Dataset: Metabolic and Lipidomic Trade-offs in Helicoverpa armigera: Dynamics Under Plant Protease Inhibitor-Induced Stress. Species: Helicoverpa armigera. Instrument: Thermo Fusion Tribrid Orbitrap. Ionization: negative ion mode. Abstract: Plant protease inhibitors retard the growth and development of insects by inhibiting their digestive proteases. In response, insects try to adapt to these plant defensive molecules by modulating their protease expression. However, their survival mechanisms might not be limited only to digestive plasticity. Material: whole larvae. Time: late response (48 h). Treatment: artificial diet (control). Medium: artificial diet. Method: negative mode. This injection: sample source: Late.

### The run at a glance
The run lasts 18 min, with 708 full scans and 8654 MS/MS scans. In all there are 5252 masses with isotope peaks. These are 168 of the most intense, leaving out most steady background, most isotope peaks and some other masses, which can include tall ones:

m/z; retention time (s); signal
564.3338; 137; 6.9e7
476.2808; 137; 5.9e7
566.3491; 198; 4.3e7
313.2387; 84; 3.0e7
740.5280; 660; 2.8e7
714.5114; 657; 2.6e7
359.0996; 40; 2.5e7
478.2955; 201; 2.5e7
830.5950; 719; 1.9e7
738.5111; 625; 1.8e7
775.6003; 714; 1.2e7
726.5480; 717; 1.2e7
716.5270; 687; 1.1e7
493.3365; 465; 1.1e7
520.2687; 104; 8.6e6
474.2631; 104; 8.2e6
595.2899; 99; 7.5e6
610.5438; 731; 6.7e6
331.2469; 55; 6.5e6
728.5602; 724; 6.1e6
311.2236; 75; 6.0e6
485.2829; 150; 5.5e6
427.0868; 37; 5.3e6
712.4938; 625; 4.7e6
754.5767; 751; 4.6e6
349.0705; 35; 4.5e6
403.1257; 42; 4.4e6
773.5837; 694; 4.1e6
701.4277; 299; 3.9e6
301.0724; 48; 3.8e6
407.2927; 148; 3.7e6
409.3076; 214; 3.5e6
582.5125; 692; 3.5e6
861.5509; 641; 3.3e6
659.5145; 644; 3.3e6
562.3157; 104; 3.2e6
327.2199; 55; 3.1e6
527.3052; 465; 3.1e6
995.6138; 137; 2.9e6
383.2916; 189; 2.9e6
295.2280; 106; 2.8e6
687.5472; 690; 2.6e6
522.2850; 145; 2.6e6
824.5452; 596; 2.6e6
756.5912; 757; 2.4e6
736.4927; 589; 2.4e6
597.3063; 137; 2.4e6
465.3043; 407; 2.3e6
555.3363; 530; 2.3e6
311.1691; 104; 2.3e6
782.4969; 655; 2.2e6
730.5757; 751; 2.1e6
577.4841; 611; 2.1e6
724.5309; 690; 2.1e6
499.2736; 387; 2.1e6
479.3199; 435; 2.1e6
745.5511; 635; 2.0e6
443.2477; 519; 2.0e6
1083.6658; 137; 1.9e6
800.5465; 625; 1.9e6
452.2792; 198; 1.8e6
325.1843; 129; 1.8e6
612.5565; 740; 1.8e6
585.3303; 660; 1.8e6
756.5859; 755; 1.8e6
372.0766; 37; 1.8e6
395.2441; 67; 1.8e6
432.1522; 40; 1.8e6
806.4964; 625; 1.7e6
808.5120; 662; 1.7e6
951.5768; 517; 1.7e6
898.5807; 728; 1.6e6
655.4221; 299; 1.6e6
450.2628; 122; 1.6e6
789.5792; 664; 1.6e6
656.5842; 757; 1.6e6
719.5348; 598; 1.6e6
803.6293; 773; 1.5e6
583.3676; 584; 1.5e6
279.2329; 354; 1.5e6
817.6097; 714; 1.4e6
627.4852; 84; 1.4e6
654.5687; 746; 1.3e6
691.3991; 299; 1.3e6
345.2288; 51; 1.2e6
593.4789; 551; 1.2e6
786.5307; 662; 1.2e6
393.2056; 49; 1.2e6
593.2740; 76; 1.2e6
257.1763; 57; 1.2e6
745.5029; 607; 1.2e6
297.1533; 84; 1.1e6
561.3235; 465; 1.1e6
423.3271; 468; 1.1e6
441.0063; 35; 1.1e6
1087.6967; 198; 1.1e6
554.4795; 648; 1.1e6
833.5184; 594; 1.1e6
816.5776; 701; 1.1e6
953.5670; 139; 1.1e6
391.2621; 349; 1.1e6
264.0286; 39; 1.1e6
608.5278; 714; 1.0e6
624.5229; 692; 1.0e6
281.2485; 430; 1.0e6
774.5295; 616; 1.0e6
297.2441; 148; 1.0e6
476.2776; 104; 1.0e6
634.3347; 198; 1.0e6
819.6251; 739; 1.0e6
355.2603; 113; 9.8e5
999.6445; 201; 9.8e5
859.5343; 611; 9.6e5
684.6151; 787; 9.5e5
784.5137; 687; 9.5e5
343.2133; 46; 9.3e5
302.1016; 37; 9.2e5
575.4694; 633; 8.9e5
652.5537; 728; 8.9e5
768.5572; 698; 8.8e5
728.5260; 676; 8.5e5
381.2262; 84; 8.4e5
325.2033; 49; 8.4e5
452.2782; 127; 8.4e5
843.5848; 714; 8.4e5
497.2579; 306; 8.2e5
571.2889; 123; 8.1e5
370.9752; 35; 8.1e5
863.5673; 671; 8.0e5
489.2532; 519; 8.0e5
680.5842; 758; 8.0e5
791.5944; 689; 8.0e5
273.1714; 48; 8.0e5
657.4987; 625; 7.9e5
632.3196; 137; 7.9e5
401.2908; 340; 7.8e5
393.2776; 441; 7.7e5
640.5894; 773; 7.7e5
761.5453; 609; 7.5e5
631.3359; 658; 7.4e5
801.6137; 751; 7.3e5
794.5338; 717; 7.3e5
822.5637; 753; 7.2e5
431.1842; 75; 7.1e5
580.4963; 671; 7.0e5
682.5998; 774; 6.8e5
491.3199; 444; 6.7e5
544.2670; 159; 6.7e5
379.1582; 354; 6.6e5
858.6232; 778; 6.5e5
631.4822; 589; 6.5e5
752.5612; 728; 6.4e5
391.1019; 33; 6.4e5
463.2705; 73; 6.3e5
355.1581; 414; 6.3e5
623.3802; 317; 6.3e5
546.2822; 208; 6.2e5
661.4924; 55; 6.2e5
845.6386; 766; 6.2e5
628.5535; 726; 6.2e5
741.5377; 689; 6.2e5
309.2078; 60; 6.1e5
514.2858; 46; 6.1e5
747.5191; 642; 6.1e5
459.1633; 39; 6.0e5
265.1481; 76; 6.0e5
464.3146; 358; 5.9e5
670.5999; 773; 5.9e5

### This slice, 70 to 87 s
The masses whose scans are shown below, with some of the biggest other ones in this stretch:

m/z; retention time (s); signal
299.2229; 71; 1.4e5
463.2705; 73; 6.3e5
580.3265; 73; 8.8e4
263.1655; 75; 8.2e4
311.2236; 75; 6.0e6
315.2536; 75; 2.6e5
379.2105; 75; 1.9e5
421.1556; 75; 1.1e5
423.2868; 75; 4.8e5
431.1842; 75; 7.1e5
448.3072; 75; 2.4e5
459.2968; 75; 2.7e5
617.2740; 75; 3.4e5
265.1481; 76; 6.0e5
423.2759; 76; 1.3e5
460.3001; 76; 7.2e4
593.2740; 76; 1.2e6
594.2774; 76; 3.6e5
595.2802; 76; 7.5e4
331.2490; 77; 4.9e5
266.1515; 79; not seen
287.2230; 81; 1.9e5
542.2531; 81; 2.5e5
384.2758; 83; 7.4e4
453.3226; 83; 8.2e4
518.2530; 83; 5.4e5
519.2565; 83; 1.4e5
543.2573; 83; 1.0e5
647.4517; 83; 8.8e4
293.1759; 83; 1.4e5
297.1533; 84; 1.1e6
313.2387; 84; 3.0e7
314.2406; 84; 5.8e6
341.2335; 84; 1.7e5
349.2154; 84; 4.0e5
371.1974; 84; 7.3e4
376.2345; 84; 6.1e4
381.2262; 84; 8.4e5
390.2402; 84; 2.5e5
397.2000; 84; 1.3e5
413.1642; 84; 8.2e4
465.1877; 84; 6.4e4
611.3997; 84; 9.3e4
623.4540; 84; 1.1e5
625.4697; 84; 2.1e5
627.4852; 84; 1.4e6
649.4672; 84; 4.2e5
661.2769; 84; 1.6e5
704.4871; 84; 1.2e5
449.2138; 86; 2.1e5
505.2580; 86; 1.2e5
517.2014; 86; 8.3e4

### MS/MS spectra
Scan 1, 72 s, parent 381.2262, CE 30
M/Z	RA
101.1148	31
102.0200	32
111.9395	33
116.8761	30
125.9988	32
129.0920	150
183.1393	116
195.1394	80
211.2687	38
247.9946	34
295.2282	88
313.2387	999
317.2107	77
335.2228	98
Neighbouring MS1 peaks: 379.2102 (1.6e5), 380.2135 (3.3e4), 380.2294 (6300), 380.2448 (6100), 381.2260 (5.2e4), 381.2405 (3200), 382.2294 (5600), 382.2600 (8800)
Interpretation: Composition C19H34NaO6-; not identified further. Confidence 0.96. Likely class: Fatty Acyls. Another ion of the same compound would help confirm this.
Peaks:
317.2107 C18H30NaO3-
313.2387 C18H33O4-
295.2282 C18H31O3-
195.1394 C12H19O2-
183.1393 C11H19O2-
129.0920 C7H13O2-

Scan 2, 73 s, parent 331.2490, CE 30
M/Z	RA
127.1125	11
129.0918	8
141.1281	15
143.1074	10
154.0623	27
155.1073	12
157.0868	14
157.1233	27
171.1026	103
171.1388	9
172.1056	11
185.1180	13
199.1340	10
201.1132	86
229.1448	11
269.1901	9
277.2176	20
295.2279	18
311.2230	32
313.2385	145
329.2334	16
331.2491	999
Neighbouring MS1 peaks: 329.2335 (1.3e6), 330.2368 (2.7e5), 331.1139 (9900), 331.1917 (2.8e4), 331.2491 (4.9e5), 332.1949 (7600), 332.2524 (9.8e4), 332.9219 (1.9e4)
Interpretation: Likely formula C18H36O5 ([M-H]-, ion C18H35O5-). Confidence 0.98. Likely class: Fatty Acyls.
Peaks:
331.2491 precursor
313.2385 C18H33O4-
295.2279 C18H31O3-
277.2176 C18H29O2-
229.1448 C12H21O4-
201.1132 C10H17O4-
199.1340 C11H19O3-
185.1180 C10H17O3-
171.1388 C10H19O2-
171.1026 C9H15O3-
157.1233 C9H17O2-
157.0868 C8H13O3-
155.1073 C9H15O2-
143.1074 C8H15O2-
141.1281 C9H17O-
129.0918 C7H13O2-
127.1125 C8H15O-

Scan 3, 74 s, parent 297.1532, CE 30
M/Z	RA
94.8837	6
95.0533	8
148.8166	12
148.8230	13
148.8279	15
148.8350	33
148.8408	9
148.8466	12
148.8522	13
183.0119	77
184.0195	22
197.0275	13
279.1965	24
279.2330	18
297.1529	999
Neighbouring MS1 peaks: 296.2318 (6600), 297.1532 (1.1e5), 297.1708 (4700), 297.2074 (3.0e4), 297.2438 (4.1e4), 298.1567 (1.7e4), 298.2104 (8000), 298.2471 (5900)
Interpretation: Tentatively C10-LAS, CCCCCCC(CCC)c1ccc(S(=O)(=O)O)cc1 or a related isomer (C16H26O3S, [M-H]-).

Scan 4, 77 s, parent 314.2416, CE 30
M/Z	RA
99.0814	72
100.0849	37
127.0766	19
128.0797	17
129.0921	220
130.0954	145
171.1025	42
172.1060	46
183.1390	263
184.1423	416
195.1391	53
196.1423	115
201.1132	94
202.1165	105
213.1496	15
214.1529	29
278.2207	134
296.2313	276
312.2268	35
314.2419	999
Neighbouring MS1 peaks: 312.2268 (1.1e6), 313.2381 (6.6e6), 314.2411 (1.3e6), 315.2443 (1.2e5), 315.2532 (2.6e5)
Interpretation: Tentative composition C18H33O4-. The selected precursor is its M+1 isotope peak.

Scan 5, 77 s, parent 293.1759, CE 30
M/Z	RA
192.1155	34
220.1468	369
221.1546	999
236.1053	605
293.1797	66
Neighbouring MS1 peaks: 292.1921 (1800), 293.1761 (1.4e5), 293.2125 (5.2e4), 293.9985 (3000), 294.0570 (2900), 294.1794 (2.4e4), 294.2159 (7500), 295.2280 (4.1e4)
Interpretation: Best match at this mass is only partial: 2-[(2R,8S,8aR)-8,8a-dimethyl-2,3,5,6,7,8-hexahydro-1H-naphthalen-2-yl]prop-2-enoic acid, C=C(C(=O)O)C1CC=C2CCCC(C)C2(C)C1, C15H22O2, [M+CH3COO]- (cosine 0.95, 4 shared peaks). Tentative formulas, best first: C17H25O4-, score 0.87.

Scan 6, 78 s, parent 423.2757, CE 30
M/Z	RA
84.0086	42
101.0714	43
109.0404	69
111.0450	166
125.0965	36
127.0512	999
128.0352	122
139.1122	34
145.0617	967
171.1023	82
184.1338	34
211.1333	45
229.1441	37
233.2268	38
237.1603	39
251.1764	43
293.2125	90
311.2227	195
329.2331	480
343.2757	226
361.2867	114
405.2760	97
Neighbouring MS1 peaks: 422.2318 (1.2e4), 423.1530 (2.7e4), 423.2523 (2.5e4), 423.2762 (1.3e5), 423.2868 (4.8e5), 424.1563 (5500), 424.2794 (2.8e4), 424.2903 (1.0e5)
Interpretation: Not annotated. The spectrum may be mixed.

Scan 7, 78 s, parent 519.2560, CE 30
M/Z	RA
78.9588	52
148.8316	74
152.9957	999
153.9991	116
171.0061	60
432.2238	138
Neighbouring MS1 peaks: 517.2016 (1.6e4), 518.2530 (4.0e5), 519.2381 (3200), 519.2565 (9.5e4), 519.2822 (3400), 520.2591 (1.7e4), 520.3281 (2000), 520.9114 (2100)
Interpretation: Probably LPS 18:3, C24H42NO9P, as [M-H]-. The selected precursor is its M+1 isotope peak. Confidence 0.89.

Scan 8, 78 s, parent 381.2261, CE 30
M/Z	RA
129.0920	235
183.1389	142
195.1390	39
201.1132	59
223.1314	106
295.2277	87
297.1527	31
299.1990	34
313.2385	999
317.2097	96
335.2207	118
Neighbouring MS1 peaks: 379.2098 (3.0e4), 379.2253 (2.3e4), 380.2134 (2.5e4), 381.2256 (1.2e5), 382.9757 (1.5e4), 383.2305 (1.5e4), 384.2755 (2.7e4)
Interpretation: Composition C19H34NaO6-; not identified further. Confidence 0.98. Likely class: Fatty Acyls. Another ion of the same compound would help confirm this.
Peaks:
335.2207 C18H32NaO4-
317.2097 C18H30NaO3-
313.2385 C18H33O4-
295.2277 C18H31O3-
223.1314 C11H20NaO3-
201.1132 C10H17O4-
183.1389 C11H19O2-
129.0920 C7H13O2-

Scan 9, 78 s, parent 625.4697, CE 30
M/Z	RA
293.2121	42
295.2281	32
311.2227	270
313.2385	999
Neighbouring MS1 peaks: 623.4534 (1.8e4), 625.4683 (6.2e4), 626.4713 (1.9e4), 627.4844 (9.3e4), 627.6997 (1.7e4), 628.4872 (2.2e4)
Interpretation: Tentative formulas, best first: C36H65O8-, score 0.86. The first would be C36H66O8 as [M-H]-. Assuming C36H65O8-: fragment formulas: 313.2385 C18H33O4-, 311.2227 C18H31O4-, 293.2121 C18H29O3-.

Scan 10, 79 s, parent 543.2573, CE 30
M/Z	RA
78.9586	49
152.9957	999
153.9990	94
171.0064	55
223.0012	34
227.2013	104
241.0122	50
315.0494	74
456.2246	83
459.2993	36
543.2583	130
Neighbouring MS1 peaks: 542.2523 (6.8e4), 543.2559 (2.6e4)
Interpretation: Probably LPS 20:5, C26H42NO9P, as [M-H]-. The selected precursor is its M+1 isotope peak. Confidence 0.75.

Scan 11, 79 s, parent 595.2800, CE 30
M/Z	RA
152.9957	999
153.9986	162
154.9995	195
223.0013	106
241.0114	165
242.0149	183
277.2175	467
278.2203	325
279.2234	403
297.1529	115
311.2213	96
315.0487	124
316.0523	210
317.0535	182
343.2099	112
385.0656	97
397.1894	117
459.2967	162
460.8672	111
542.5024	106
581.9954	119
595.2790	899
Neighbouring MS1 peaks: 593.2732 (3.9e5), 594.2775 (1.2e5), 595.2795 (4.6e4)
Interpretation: Tentative composition C27H46O12P-. The selected precursor is its M+2 isotope peak. Confidence 0.73.

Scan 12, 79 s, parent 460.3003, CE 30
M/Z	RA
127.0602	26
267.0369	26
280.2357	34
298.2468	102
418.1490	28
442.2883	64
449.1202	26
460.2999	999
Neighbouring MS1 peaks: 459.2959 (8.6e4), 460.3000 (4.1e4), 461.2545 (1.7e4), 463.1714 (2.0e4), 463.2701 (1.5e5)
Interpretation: Composition C24H43O8-; not identified further. The selected precursor is its M+1 isotope peak.

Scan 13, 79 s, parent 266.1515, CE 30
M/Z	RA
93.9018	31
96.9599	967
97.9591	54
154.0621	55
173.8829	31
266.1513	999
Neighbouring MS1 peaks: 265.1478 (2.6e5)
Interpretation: Likely formula C12H26O4S ([M-H]-, ion C12H25O4S-). Confidence 0.73. Likely class: Organic sulfuric acids and derivatives. The selected precursor is its M+1 isotope peak.

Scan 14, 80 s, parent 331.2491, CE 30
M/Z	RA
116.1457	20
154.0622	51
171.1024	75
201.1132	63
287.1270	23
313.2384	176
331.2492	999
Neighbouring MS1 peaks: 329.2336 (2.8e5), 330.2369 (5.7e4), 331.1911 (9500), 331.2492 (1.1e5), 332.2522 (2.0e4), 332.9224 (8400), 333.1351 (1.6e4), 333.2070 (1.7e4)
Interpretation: Likely formula C18H36O5 ([M-H]-, ion C18H35O5-). Confidence 0.98. Likely class: Fatty Acyls.
Peaks:
331.2492 precursor
313.2384 C18H33O4-
201.1132 C10H17O4-
171.1024 C9H15O3-
Ranked candidates for C18H36O5 [M-H]-:
Isophloionolic acid, O=C(O)CCCCCCCC(O)C(O)CCCCCCCCO 18%
9,10,11-trihydroxyoctadecanoic acid, CCCCCCCC(O)C(O)C(O)CCCCCCCC(=O)O 10%
9,10,12-trihydroxyoctadecanoic acid, CCCCCCC(O)CC(O)C(O)CCCCCCCC(=O)O 4%
other 68%

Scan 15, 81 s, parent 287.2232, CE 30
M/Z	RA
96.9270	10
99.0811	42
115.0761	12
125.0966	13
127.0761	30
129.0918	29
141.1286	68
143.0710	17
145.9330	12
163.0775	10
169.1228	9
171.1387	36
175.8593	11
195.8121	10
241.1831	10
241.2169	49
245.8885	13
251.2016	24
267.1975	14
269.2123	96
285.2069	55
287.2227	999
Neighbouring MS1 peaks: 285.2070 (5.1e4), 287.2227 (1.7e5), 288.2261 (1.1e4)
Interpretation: Composition C16H31O4-; not identified further. Confidence 1.00. Likely class: Fatty Acyls.
Peaks:
287.2227 precursor
269.2123 C16H29O3-
251.2016 C16H27O2-
241.2169 C15H29O2-
171.1387 C10H19O2-
169.1228 C10H17O2-
143.0710 C7H11O3-
141.1286 C9H17O-
129.0918 C7H13O2-
127.0761 C7H11O2-
125.0966 C8H13O-
115.0761 C6H11O2-
99.0811 C6H11O-

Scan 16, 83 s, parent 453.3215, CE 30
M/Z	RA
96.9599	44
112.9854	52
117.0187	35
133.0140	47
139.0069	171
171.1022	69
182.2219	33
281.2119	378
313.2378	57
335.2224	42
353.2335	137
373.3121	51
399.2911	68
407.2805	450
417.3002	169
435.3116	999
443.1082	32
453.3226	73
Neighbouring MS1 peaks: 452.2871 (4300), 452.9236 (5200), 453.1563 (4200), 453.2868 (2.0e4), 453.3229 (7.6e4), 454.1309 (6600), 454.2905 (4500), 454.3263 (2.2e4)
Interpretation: Likely formula C26H46O6 ([M-H]-, ion C26H45O6-). Confidence 0.97.
Peaks:
453.3226 precursor
435.3116 C26H43O5-
417.3002 C26H41O4-
407.2805 C24H39O5-
399.2911 C26H39O3-
373.3121 C25H41O2-
353.2335 C20H33O5-
335.2224 C20H31O4-
313.2378 C18H33O4-
281.2119 C17H29O3-
171.1022 C9H15O3-
133.0140 C4H5O5-

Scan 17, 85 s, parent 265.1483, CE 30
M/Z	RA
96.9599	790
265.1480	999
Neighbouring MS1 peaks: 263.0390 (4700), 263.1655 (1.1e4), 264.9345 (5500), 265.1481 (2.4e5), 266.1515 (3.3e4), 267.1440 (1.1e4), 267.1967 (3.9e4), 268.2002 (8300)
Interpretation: Likely formula C12H26O4S ([M-H]-, ion C12H25O4S-). Confidence 0.78. Likely class: Organic sulfuric acids and derivatives.
Peaks:
265.1480 precursor
96.9599 HO4S-

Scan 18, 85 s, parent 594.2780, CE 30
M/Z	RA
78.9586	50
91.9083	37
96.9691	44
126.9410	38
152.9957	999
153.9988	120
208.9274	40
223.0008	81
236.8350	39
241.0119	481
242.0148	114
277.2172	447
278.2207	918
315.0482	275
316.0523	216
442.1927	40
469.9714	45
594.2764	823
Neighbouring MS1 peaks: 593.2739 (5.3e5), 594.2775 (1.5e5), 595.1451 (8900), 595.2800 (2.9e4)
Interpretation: Composition C27H46O12P-; not identified further. Confidence 0.98. Likely class: Glycerophospholipids. The selected precursor is its M+1 isotope peak.

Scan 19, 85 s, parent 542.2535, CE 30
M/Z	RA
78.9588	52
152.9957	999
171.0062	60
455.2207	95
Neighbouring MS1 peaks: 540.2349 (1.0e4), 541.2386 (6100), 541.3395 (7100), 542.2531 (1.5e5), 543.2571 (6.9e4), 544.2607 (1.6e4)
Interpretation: A weak lead: LPS 20:5, C26H42NO9P, [M-H]-. Confidence 0.51.
Peaks:
455.2207 C23H36O7P-
171.0062 C3H8O6P-
152.9957 C3H6O5P-
78.9588 O3P-

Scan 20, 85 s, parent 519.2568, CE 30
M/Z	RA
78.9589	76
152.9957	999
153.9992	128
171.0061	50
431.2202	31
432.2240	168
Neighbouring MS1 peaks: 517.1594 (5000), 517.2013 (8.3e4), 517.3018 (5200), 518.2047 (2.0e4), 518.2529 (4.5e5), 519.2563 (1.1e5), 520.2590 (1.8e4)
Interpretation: Probably LPS 18:3, C24H42NO9P, as [M-H]-. The selected precursor is its M+1 isotope peak. Confidence 0.89.

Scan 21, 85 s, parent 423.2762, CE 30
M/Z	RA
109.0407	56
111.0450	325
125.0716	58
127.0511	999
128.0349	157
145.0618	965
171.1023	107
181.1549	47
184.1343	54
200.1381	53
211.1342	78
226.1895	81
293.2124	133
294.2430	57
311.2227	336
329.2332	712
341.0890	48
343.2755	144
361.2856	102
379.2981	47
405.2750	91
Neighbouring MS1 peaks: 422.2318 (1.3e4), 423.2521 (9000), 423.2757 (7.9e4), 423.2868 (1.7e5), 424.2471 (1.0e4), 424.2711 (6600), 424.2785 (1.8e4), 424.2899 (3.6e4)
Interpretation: Unknown. The spectrum may be mixed.

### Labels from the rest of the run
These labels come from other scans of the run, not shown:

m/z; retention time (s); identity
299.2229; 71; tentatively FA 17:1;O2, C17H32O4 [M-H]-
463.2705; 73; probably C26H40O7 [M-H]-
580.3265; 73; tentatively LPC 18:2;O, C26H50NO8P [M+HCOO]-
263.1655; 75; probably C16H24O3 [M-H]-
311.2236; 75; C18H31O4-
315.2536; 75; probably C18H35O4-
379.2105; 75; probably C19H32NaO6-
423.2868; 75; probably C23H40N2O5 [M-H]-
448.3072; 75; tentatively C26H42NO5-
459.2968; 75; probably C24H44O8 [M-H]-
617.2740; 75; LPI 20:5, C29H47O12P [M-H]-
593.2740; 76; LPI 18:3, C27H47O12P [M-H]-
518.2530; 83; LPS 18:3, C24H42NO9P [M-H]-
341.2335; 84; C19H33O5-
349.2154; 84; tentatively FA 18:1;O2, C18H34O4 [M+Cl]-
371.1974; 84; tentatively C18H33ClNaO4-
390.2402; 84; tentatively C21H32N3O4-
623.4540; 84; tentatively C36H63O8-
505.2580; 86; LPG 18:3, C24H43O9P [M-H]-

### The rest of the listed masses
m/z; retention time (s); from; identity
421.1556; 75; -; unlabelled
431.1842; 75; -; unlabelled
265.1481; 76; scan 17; probably C12H26O4S [M-H]-
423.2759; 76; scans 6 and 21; unlabelled
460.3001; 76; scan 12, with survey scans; probably an isotope peak of 459.2968
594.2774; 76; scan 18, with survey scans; probably an isotope peak of 593.2740
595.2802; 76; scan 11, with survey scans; probably an isotope peak of 593.2740
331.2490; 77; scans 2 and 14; probably C18H36O5 [M-H]-
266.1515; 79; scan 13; perhaps an isotope peak of C12H25O4S- (not in the survey scan, so doubtful)
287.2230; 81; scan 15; C16H31O4-
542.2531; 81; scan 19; tentatively LPS 20:5, C26H42NO9P [M-H]-
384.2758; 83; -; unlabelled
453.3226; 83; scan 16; probably C26H46O6 [M-H]-
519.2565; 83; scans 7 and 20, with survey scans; probably an isotope peak of 518.2530
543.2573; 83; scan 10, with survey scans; probably an isotope peak of 542.2531
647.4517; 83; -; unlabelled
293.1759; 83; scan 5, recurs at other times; unlabelled (perhaps background, or a peak's tail)
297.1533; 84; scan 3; tentatively C10-LAS or an isomer, C16H26O3S [M-H]-, usually a lab contaminant
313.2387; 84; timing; probably [M-H]- of the molecule that gives 349.2154 (tentatively FA 18:1;O2)
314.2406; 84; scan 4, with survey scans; probably an isotope peak of 313.2387
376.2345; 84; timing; probably [M+NO3]- of the molecule that gives 349.2154 (tentatively FA 18:1;O2)
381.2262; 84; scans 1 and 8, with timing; probably [M-H+HCOONa]- of the molecule that gives 349.2154 (tentatively FA 18:1;O2)
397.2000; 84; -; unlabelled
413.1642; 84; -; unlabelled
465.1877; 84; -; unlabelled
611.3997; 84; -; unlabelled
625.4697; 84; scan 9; unlabelled
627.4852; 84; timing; probably [2M-H]- of the molecule that gives 349.2154 (tentatively FA 18:1;O2)
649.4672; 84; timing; probably [2M+Na-2H]- of the molecule that gives 349.2154 (tentatively FA 18:1;O2)
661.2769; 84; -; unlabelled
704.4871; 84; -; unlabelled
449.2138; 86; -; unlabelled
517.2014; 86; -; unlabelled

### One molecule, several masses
- At 84 s, 6 masses probably come from one molecule, tentatively FA 18:1;O2 (C18H34O4): 349.2154 [M+Cl]-, 313.2387 [M-H]-, 376.2345 [M+NO3]-, 381.2262 [M-H+HCOONa]-, 627.4852 [2M-H]- and 649.4672 [2M+Na-2H]-.